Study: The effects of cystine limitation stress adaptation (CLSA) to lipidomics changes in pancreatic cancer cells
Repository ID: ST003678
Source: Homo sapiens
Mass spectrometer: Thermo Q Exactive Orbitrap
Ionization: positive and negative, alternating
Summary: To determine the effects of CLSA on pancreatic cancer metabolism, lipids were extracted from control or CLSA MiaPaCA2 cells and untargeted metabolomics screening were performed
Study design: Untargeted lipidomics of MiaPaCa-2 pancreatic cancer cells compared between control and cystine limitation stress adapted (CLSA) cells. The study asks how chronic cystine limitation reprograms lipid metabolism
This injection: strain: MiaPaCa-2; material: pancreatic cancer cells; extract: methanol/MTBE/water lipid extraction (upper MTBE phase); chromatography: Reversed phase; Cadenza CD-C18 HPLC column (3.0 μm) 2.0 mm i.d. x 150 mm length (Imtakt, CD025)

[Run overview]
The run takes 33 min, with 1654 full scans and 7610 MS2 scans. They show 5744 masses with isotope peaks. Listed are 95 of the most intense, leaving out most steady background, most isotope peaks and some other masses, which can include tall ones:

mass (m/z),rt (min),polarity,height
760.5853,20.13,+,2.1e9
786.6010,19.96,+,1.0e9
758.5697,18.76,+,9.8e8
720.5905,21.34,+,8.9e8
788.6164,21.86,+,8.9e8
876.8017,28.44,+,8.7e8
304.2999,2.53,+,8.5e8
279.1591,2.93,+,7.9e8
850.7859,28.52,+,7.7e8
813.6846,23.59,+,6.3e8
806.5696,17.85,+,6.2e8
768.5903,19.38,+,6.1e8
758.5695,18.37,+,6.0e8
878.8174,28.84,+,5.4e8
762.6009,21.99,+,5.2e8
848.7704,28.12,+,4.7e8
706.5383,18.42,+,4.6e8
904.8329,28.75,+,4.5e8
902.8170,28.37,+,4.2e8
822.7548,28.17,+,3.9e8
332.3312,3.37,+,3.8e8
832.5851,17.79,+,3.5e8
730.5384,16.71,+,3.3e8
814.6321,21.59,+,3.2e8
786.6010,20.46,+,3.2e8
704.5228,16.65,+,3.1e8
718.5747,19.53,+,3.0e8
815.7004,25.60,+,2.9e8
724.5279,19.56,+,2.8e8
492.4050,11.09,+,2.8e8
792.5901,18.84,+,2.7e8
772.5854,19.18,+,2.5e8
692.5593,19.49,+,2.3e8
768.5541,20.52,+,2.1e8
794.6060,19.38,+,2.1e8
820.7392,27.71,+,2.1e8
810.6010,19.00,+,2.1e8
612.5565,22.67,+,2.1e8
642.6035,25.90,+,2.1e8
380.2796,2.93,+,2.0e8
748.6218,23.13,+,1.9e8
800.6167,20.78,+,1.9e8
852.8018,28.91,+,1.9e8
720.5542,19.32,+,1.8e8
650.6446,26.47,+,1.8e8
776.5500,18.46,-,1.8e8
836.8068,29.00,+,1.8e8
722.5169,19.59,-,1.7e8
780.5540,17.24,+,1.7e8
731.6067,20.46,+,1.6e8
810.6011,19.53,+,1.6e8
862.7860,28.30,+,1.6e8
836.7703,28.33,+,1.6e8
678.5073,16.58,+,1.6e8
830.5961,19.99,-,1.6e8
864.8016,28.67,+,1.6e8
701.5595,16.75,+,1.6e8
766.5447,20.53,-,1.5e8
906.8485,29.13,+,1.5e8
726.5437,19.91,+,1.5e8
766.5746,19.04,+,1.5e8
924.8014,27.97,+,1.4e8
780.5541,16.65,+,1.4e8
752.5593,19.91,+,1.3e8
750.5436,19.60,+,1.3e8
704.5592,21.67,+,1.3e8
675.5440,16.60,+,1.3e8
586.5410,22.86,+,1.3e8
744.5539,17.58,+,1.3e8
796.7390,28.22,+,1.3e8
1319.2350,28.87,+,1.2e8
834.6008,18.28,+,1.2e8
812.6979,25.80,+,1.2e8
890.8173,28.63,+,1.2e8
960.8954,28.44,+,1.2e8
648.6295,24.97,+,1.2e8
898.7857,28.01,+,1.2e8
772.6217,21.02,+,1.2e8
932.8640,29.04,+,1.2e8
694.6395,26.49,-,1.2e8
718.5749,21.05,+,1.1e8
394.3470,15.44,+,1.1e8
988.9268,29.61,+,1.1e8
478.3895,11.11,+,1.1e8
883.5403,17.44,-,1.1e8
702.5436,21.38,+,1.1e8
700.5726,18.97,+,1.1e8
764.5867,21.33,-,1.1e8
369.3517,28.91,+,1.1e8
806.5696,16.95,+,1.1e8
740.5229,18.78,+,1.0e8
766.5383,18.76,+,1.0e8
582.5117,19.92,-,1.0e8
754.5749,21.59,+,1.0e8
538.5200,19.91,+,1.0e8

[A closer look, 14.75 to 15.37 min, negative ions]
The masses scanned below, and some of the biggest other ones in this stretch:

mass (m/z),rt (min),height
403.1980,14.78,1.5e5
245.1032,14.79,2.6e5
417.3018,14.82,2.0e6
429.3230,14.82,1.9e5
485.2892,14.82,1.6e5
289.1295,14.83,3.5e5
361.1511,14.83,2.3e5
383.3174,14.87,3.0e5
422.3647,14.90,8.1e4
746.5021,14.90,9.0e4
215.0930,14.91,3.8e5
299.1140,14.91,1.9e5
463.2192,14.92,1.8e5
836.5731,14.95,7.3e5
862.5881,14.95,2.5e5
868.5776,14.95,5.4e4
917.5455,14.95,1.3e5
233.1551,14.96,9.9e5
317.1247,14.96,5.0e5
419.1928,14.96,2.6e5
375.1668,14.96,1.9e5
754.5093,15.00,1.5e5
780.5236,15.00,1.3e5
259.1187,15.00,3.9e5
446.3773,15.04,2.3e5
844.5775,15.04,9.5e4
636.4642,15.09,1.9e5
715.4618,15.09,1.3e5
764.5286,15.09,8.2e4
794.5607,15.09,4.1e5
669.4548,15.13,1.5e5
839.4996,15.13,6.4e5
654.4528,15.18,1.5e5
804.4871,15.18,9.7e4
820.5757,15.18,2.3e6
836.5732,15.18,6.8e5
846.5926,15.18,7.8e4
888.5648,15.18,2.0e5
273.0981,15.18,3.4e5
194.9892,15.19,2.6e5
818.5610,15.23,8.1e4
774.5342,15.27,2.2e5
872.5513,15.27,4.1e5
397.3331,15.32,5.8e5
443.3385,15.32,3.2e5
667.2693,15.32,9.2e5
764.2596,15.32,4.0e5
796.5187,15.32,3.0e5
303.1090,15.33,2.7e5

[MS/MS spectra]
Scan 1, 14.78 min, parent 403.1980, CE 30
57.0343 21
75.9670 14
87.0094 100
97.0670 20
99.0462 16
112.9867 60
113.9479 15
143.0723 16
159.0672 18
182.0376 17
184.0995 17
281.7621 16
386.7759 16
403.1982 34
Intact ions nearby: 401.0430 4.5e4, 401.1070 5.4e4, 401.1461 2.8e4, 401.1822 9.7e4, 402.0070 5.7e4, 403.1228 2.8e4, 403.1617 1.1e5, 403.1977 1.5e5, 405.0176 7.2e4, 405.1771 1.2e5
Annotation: Fragments with one fitting formula: 87.0094 C3H3O3-, 57.0343 C3H5O-.

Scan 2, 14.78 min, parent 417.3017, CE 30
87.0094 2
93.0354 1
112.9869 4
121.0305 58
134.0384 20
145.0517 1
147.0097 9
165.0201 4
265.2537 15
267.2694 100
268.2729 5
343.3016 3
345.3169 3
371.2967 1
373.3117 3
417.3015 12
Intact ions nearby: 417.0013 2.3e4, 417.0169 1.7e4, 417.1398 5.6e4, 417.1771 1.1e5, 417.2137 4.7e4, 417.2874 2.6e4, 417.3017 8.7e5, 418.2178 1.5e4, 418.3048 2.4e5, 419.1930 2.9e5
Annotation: Tentatively 2-octadecoxycarbonylbenzoic acid, CCCCCCCCCCCCCCCCCCOC(=O)c1ccccc1C(=O)O or a related isomer (C26H42O4, [M-H]-). Class: Benzene and substituted derivatives.
Structure candidates for C26H42O4 [M-H]-, most likely first:
  2-octadecoxycarbonylbenzoic acid, CCCCCCCCCCCCCCCCCCOC(=O)c1ccccc1C(=O)O: 32%
  2-(16-methylheptadecoxycarbonyl)benzoic acid, CC(C)CCCCCCCCCCCCCCCOC(=O)c1ccccc1C(=O)O: 16%
  other: 52%
Assigned peaks:
  121.0305 = C7H5O2-
  134.0384 = C8H6O2-•
  265.2537 = C18H33O-
  267.2694 = C18H35O-
  417.3015 = C26H41O4- precursor

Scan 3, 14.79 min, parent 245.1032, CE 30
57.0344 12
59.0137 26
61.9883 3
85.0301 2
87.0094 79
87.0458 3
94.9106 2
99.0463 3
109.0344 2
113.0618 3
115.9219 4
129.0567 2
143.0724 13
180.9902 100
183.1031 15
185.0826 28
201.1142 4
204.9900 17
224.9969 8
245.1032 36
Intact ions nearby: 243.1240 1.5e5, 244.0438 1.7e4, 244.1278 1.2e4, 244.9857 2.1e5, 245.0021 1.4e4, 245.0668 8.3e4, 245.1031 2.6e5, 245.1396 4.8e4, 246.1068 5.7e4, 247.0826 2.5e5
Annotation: Fragments with one fitting formula: 87.0094 C3H3O3-, 59.0137 C2H3O2-, 57.0344 C3H5O-. The spectrum may be mixed.

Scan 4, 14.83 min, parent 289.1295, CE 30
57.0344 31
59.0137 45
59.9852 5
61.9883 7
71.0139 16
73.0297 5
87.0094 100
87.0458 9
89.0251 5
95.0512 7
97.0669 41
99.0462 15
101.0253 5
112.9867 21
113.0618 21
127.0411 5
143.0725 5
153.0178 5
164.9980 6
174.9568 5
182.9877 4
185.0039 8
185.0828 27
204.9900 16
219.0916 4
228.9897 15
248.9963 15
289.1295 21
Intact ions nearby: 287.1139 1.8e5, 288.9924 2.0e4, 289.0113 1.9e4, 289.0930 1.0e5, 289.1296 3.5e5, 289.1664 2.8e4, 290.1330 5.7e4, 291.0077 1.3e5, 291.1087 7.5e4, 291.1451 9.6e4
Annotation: Best ion formula, uncertain: C13H21O7-.
Assigned peaks:
  57.0344 = C3H5O-
  59.0137 = C2H3O2-
  71.0139 = C3H3O2-
  73.0297 = C3H5O2-
  87.0094 = C3H3O3-
  87.0458 = C4H7O2-
  89.0251 = C3H5O3-
  95.0512 = C6H7O-
  97.0669 = C6H9O-
  99.0462 = C5H7O2-
  101.0253 = C4H5O3-
  113.0618 = C6H9O2-
  127.0411 = C6H7O3-
  143.0725 = C7H11O3-
  185.0828 = C9H13O4-
  289.1295 = C13H21O7- precursor

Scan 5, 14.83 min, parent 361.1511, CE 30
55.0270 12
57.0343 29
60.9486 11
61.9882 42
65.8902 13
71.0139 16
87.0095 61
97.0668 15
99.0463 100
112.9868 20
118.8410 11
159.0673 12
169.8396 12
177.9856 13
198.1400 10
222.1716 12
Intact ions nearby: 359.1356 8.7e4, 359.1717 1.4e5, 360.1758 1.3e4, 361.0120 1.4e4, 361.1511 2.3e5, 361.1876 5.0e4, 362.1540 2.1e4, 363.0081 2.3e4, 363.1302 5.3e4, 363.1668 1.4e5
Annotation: Fragments with one fitting formula: 87.0095 C3H3O3-, 71.0139 C3H3O2-, 57.0343 C3H5O-.

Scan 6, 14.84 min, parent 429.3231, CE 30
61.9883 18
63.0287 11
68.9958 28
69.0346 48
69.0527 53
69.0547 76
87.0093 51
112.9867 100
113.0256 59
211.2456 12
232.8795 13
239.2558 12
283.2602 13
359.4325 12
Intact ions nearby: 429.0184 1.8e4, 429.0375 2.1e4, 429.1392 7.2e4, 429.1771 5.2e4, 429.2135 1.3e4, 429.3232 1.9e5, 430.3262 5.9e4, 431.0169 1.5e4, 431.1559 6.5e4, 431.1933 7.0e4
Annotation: Best ion formula, uncertain: C24H45O6-. Another ion of the same compound would help confirm this.

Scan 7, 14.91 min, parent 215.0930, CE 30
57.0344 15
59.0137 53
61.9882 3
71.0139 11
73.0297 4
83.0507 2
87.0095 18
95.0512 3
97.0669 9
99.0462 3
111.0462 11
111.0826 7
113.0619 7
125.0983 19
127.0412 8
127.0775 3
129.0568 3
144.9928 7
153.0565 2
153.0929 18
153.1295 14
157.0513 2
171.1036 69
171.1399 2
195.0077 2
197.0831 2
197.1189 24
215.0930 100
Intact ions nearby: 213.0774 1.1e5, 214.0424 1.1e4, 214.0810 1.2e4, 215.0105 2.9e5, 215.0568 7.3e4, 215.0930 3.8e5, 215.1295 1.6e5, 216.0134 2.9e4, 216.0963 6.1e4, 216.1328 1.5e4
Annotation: Best ion formula, uncertain: C10H15O5-. The spectrum may be mixed.
Assigned peaks:
  57.0344 = C3H5O-
  59.0137 = C2H3O2-
  71.0139 = C3H3O2-
  73.0297 = C3H5O2-
  87.0095 = C3H3O3-
  97.0669 = C6H9O-
  99.0462 = C5H7O2-
  111.0462 = C6H7O2-
  111.0826 = C7H11O-
  125.0983 = C8H13O-
  127.0412 = C6H7O3-
  127.0775 = C7H11O2-
  129.0568 = C6H9O3-
  153.0929 = C9H13O2-
  171.1036 = C9H15O3-
  215.0930 = C10H15O5- precursor

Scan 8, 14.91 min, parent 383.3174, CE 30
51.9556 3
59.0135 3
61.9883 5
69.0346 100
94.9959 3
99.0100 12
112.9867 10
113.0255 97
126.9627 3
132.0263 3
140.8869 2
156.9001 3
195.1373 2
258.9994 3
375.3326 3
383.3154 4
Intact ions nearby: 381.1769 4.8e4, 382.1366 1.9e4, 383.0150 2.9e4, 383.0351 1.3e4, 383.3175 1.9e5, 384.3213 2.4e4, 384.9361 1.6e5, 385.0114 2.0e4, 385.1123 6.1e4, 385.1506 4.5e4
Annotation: Likely formula C23H44O4 ([M-H]-, ion C23H43O4-). Class: Fatty Acyls.
Structure candidates for C23H44O4 [M-H]-, most likely first:
  5-octadecoxy-5-oxopentanoic acid, CCCCCCCCCCCCCCCCCCOC(=O)CCCC(=O)O: 28%
  5-(16-methylheptadecoxy)-5-oxopentanoic acid, CC(C)CCCCCCCCCCCCCCCOC(=O)CCCC(=O)O: 8%
  2-methyl-4-octadecoxy-4-oxobutanoic acid, CCCCCCCCCCCCCCCCCCOC(=O)CC(C)C(=O)O: 3%
  other: 61%
Assigned peaks:
  69.0346 = C4H5O-
  113.0255 = C5H5O3-
  383.3154 = C23H43O4- precursor

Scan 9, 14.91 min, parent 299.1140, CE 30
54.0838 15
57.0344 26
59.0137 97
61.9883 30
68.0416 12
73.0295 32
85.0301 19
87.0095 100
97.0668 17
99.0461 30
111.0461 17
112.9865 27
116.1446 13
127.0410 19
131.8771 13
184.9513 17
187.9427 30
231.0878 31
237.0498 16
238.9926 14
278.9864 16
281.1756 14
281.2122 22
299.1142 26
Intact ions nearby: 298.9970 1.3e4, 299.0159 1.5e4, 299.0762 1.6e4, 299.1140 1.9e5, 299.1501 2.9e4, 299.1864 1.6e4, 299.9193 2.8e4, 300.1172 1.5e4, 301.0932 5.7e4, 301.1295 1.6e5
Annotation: Best ion formula, uncertain: C14H19O7-. A better scan would help confirm this.
Assigned peaks:
  57.0344 = C3H5O-
  59.0137 = C2H3O2-
  73.0295 = C3H5O2-
  85.0301 = C4H5O2-
  87.0095 = C3H3O3-
  97.0668 = C6H9O-
  99.0461 = C5H7O2-
  111.0461 = C6H7O2-
  127.0410 = C6H7O3-
  231.0878 = C10H15O6-
  299.1142 = C14H19O7- precursor

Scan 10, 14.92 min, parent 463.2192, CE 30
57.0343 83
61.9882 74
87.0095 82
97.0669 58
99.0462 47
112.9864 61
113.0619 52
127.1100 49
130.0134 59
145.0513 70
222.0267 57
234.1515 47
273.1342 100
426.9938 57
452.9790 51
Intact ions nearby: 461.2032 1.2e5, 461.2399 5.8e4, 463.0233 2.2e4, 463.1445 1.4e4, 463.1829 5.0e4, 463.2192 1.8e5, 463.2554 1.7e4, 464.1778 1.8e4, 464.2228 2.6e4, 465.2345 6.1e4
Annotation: Best ion formula, uncertain: C21H35O11-.

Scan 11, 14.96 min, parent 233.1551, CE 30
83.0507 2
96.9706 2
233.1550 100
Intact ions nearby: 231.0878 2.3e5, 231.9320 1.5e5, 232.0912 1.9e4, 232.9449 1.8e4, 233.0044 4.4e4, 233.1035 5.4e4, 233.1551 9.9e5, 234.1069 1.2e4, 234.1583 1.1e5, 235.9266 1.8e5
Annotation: Best ion formula, uncertain: C15H21O2-.
Assigned peaks:
  83.0507 = C5H7O-
  233.1550 = C15H21O2- precursor

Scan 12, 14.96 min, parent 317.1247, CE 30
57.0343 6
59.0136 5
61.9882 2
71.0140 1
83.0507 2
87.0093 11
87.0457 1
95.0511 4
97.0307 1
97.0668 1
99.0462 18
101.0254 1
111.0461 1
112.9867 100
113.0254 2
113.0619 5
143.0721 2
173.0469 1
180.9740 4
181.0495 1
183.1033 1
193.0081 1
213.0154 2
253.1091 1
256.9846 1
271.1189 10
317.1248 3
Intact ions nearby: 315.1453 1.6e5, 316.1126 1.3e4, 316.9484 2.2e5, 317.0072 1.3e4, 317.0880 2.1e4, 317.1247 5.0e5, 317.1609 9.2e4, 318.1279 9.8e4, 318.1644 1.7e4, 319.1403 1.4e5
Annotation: Best ion formula, uncertain: C14H21O8-. Another ion of the same compound would help confirm this.

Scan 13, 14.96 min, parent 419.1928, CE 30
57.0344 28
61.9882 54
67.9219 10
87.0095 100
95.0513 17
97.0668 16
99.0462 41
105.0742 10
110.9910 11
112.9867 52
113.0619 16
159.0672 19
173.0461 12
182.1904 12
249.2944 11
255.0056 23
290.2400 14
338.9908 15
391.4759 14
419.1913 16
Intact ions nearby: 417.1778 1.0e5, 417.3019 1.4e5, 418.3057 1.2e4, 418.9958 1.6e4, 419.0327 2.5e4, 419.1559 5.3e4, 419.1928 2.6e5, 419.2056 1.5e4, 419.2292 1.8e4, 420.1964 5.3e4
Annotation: Likely magnesium adduct ion: MgC18H34NO6Cl-.

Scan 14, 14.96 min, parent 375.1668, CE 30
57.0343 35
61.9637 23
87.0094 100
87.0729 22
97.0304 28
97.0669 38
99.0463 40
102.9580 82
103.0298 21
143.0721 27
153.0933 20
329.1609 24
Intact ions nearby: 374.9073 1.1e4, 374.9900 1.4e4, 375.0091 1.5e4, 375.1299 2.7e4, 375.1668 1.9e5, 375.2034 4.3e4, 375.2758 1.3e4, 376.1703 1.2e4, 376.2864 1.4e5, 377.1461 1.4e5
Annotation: Best ion formula, uncertain: C17H27O9-.
Assigned peaks:
  57.0343 = C3H5O-
  87.0094 = C3H3O3-
  97.0304 = C5H5O2-
  97.0669 = C6H9O-
  143.0721 = C7H11O3-
  153.0933 = C9H13O2-
  329.1609 = C16H25O7-

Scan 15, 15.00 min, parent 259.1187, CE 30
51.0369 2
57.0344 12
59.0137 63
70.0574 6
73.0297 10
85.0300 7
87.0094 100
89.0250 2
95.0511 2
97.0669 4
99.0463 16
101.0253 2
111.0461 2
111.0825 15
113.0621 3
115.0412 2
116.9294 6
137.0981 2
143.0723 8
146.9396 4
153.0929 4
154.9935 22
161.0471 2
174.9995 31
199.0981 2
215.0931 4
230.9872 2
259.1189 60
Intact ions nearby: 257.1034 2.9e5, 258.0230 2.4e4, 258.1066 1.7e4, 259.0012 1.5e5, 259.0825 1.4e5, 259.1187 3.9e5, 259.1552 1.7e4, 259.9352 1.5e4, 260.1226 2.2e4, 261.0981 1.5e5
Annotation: Best ion formula, uncertain: C12H19O6-.
Assigned peaks:
  57.0344 = C3H5O-
  59.0137 = C2H3O2-
  73.0297 = C3H5O2-
  85.0300 = C4H5O2-
  87.0094 = C3H3O3-
  111.0825 = C7H11O-
  143.0723 = C7H11O3-
  215.0931 = C10H15O5-
  259.1189 = C12H19O6- precursor

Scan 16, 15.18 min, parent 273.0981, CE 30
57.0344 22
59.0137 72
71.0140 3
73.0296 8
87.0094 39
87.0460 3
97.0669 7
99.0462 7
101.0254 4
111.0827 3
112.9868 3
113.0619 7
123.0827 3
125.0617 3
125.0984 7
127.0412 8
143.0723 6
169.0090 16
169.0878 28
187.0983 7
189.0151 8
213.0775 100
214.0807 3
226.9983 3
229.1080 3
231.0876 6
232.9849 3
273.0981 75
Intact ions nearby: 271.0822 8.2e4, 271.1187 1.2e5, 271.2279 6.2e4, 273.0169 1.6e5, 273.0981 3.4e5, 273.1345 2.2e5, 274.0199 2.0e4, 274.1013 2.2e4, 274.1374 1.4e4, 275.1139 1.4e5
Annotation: Ion formula C12H17O7-; adduct and structure open.
Assigned peaks:
  57.0344 = C3H5O-
  59.0137 = C2H3O2-
  73.0296 = C3H5O2-
  87.0094 = C3H3O3-
  97.0669 = C6H9O-
  99.0462 = C5H7O2-
  113.0619 = C6H9O2-
  127.0412 = C6H7O3-
  143.0723 = C7H11O3-
  169.0878 = C9H13O3-
  187.0983 = C9H15O4-
  213.0775 = C10H13O5-
  231.0876 = C10H15O6-
  273.0981 = C12H17O7- precursor

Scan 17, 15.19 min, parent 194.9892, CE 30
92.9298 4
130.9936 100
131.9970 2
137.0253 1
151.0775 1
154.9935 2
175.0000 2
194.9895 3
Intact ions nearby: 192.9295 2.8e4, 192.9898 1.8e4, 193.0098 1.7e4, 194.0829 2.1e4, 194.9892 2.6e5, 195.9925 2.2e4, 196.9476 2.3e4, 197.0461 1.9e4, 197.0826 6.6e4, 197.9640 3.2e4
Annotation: Tentative formulas, best first: C5H8O4PS-, score 0.35.

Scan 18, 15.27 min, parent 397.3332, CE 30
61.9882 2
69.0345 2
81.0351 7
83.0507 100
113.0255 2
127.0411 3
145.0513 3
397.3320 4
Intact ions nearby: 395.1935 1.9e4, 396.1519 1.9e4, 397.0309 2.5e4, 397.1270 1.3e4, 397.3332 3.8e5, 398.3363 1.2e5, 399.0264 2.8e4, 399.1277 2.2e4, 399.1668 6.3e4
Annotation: Likely formula C24H46O4 ([M-H]-, ion C24H45O4-). Class: Fatty Acyls.
Structure candidates for C24H46O4 [M-H]-, most likely first:
  6-octadecoxy-6-oxohexanoic acid, CCCCCCCCCCCCCCCCCCOC(=O)CCCCC(=O)O: 7%
  6-(16-methylheptadecoxy)-6-oxohexanoic acid, CC(C)CCCCCCCCCCCCCCCOC(=O)CCCCC(=O)O: 6%
  6-(2-heptylundecoxy)-6-oxohexanoic acid, CCCCCCCCCC(CCCCCCC)COC(=O)CCCCC(=O)O: 4%
  CC(CCC(COC(=O)CCCCC(=O)O)C(C)CC(C)(C)C)CC(C)(C)C: 4%
  other: 79%
Assigned peaks:
  81.0351 = C5H5O-
  83.0507 = C5H7O-
  397.3320 = C24H45O4- precursor

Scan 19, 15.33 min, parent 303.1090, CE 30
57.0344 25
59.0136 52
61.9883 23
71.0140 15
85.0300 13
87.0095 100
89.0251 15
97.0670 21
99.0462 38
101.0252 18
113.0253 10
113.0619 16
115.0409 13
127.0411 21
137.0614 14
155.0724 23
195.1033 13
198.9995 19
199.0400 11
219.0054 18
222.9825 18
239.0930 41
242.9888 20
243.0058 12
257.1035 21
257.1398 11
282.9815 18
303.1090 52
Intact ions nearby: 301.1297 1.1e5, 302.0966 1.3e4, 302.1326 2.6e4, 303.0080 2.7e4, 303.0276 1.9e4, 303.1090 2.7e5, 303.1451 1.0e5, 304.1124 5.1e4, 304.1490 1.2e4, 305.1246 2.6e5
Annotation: Ion formula C13H19O8-; adduct and structure open.
Assigned peaks:
  57.0344 = C3H5O-
  59.0136 = C2H3O2-
  71.0140 = C3H3O2-
  85.0300 = C4H5O2-
  87.0095 = C3H3O3-
  89.0251 = C3H5O3-
  99.0462 = C5H7O2-
  101.0252 = C4H5O3-
  113.0253 = C5H5O3-
  115.0409 = C5H7O3-
  127.0411 = C6H7O3-
  137.0614 = C8H9O2-
  155.0724 = C8H11O3-
  195.1033 = C11H15O3-
  199.0400 = C12H7O3-
  239.0930 = C12H15O5-
  257.1035 = C12H17O6-
  303.1090 = C13H19O8- precursor

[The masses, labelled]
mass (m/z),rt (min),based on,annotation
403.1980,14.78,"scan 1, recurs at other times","unknown (perhaps background, or a peak's tail)"
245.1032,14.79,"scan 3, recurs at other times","unknown (perhaps background, or a peak's tail)"
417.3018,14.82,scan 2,"tentatively 2-octadecoxycarbonylbenzoic acid or an isomer, C26H42O4 [M-H]-, usually a lab contaminant"
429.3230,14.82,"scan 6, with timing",probably [M+HCOO]- of the molecule that gives 383.3174 (C23H44O4)
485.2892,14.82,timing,"probably [M-H+HCOONa]- of the molecule that gives 417.3018 (tentatively 2-octadecoxycarbonylbenzoic acid or an isomer), usually a lab contaminant"
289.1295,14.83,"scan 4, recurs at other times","tentatively C13H21O7- (perhaps background, or a peak's tail)"
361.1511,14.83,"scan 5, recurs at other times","unknown (perhaps background, or a peak's tail)"
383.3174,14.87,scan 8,probably C23H44O4 [M-H]-
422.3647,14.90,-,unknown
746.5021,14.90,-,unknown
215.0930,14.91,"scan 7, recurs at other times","tentatively C10H15O5- (the spectrum may be mixed) (perhaps background, or a peak's tail)"
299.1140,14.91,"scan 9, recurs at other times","tentatively C14H19O7- (perhaps background, or a peak's tail)"
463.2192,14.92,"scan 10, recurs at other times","tentatively C21H35O11- (perhaps background, or a peak's tail)"
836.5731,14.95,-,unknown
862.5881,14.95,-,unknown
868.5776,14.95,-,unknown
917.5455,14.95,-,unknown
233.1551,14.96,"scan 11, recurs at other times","tentatively C15H21O2- (perhaps background, or a peak's tail)"
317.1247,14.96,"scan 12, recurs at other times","tentatively C14H21O8- (perhaps background, or a peak's tail)"
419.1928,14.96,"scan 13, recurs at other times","probably a magnesium adduct ion (perhaps background, or a peak's tail)"
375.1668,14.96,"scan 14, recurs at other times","tentatively C17H27O9- (perhaps background, or a peak's tail)"
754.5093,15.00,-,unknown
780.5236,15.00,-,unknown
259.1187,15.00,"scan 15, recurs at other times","tentatively C12H19O6- (perhaps background, or a peak's tail)"
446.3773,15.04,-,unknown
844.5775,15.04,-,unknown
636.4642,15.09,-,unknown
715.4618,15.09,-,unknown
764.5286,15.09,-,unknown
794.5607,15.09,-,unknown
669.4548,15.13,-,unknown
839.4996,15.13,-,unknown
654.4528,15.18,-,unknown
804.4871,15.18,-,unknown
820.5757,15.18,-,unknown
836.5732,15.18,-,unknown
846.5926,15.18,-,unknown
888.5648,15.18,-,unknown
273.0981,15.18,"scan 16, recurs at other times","C12H17O7- (perhaps background, or a peak's tail)"
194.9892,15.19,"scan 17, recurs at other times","unknown (perhaps background, or a peak's tail)"
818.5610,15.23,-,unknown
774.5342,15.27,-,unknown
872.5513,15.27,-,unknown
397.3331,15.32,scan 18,probably C24H46O4 [M-H]-
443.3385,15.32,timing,probably [M+HCOO]- of the molecule that gives 397.3331 (C24H46O4)
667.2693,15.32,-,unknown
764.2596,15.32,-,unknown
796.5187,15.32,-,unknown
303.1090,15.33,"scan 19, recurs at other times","C13H19O8- (perhaps background, or a peak's tail)"

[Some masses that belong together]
- At 14.82 min, 2 masses probably come from one molecule, tentatively 2-octadecoxycarbonylbenzoic acid or an isomer (C26H42O4), usually a lab contaminant: 417.3018 [M-H]- and 485.2892 [M-H+HCOONa]-.
- At 14.87 min, 2 masses probably come from one molecule, C23H44O4: 383.3174 [M-H]- and 429.3230 [M+HCOO]-.
- At 15.32 min, 2 masses probably come from one molecule, C24H46O4: 397.3331 [M-H]- and 443.3385 [M+HCOO]-.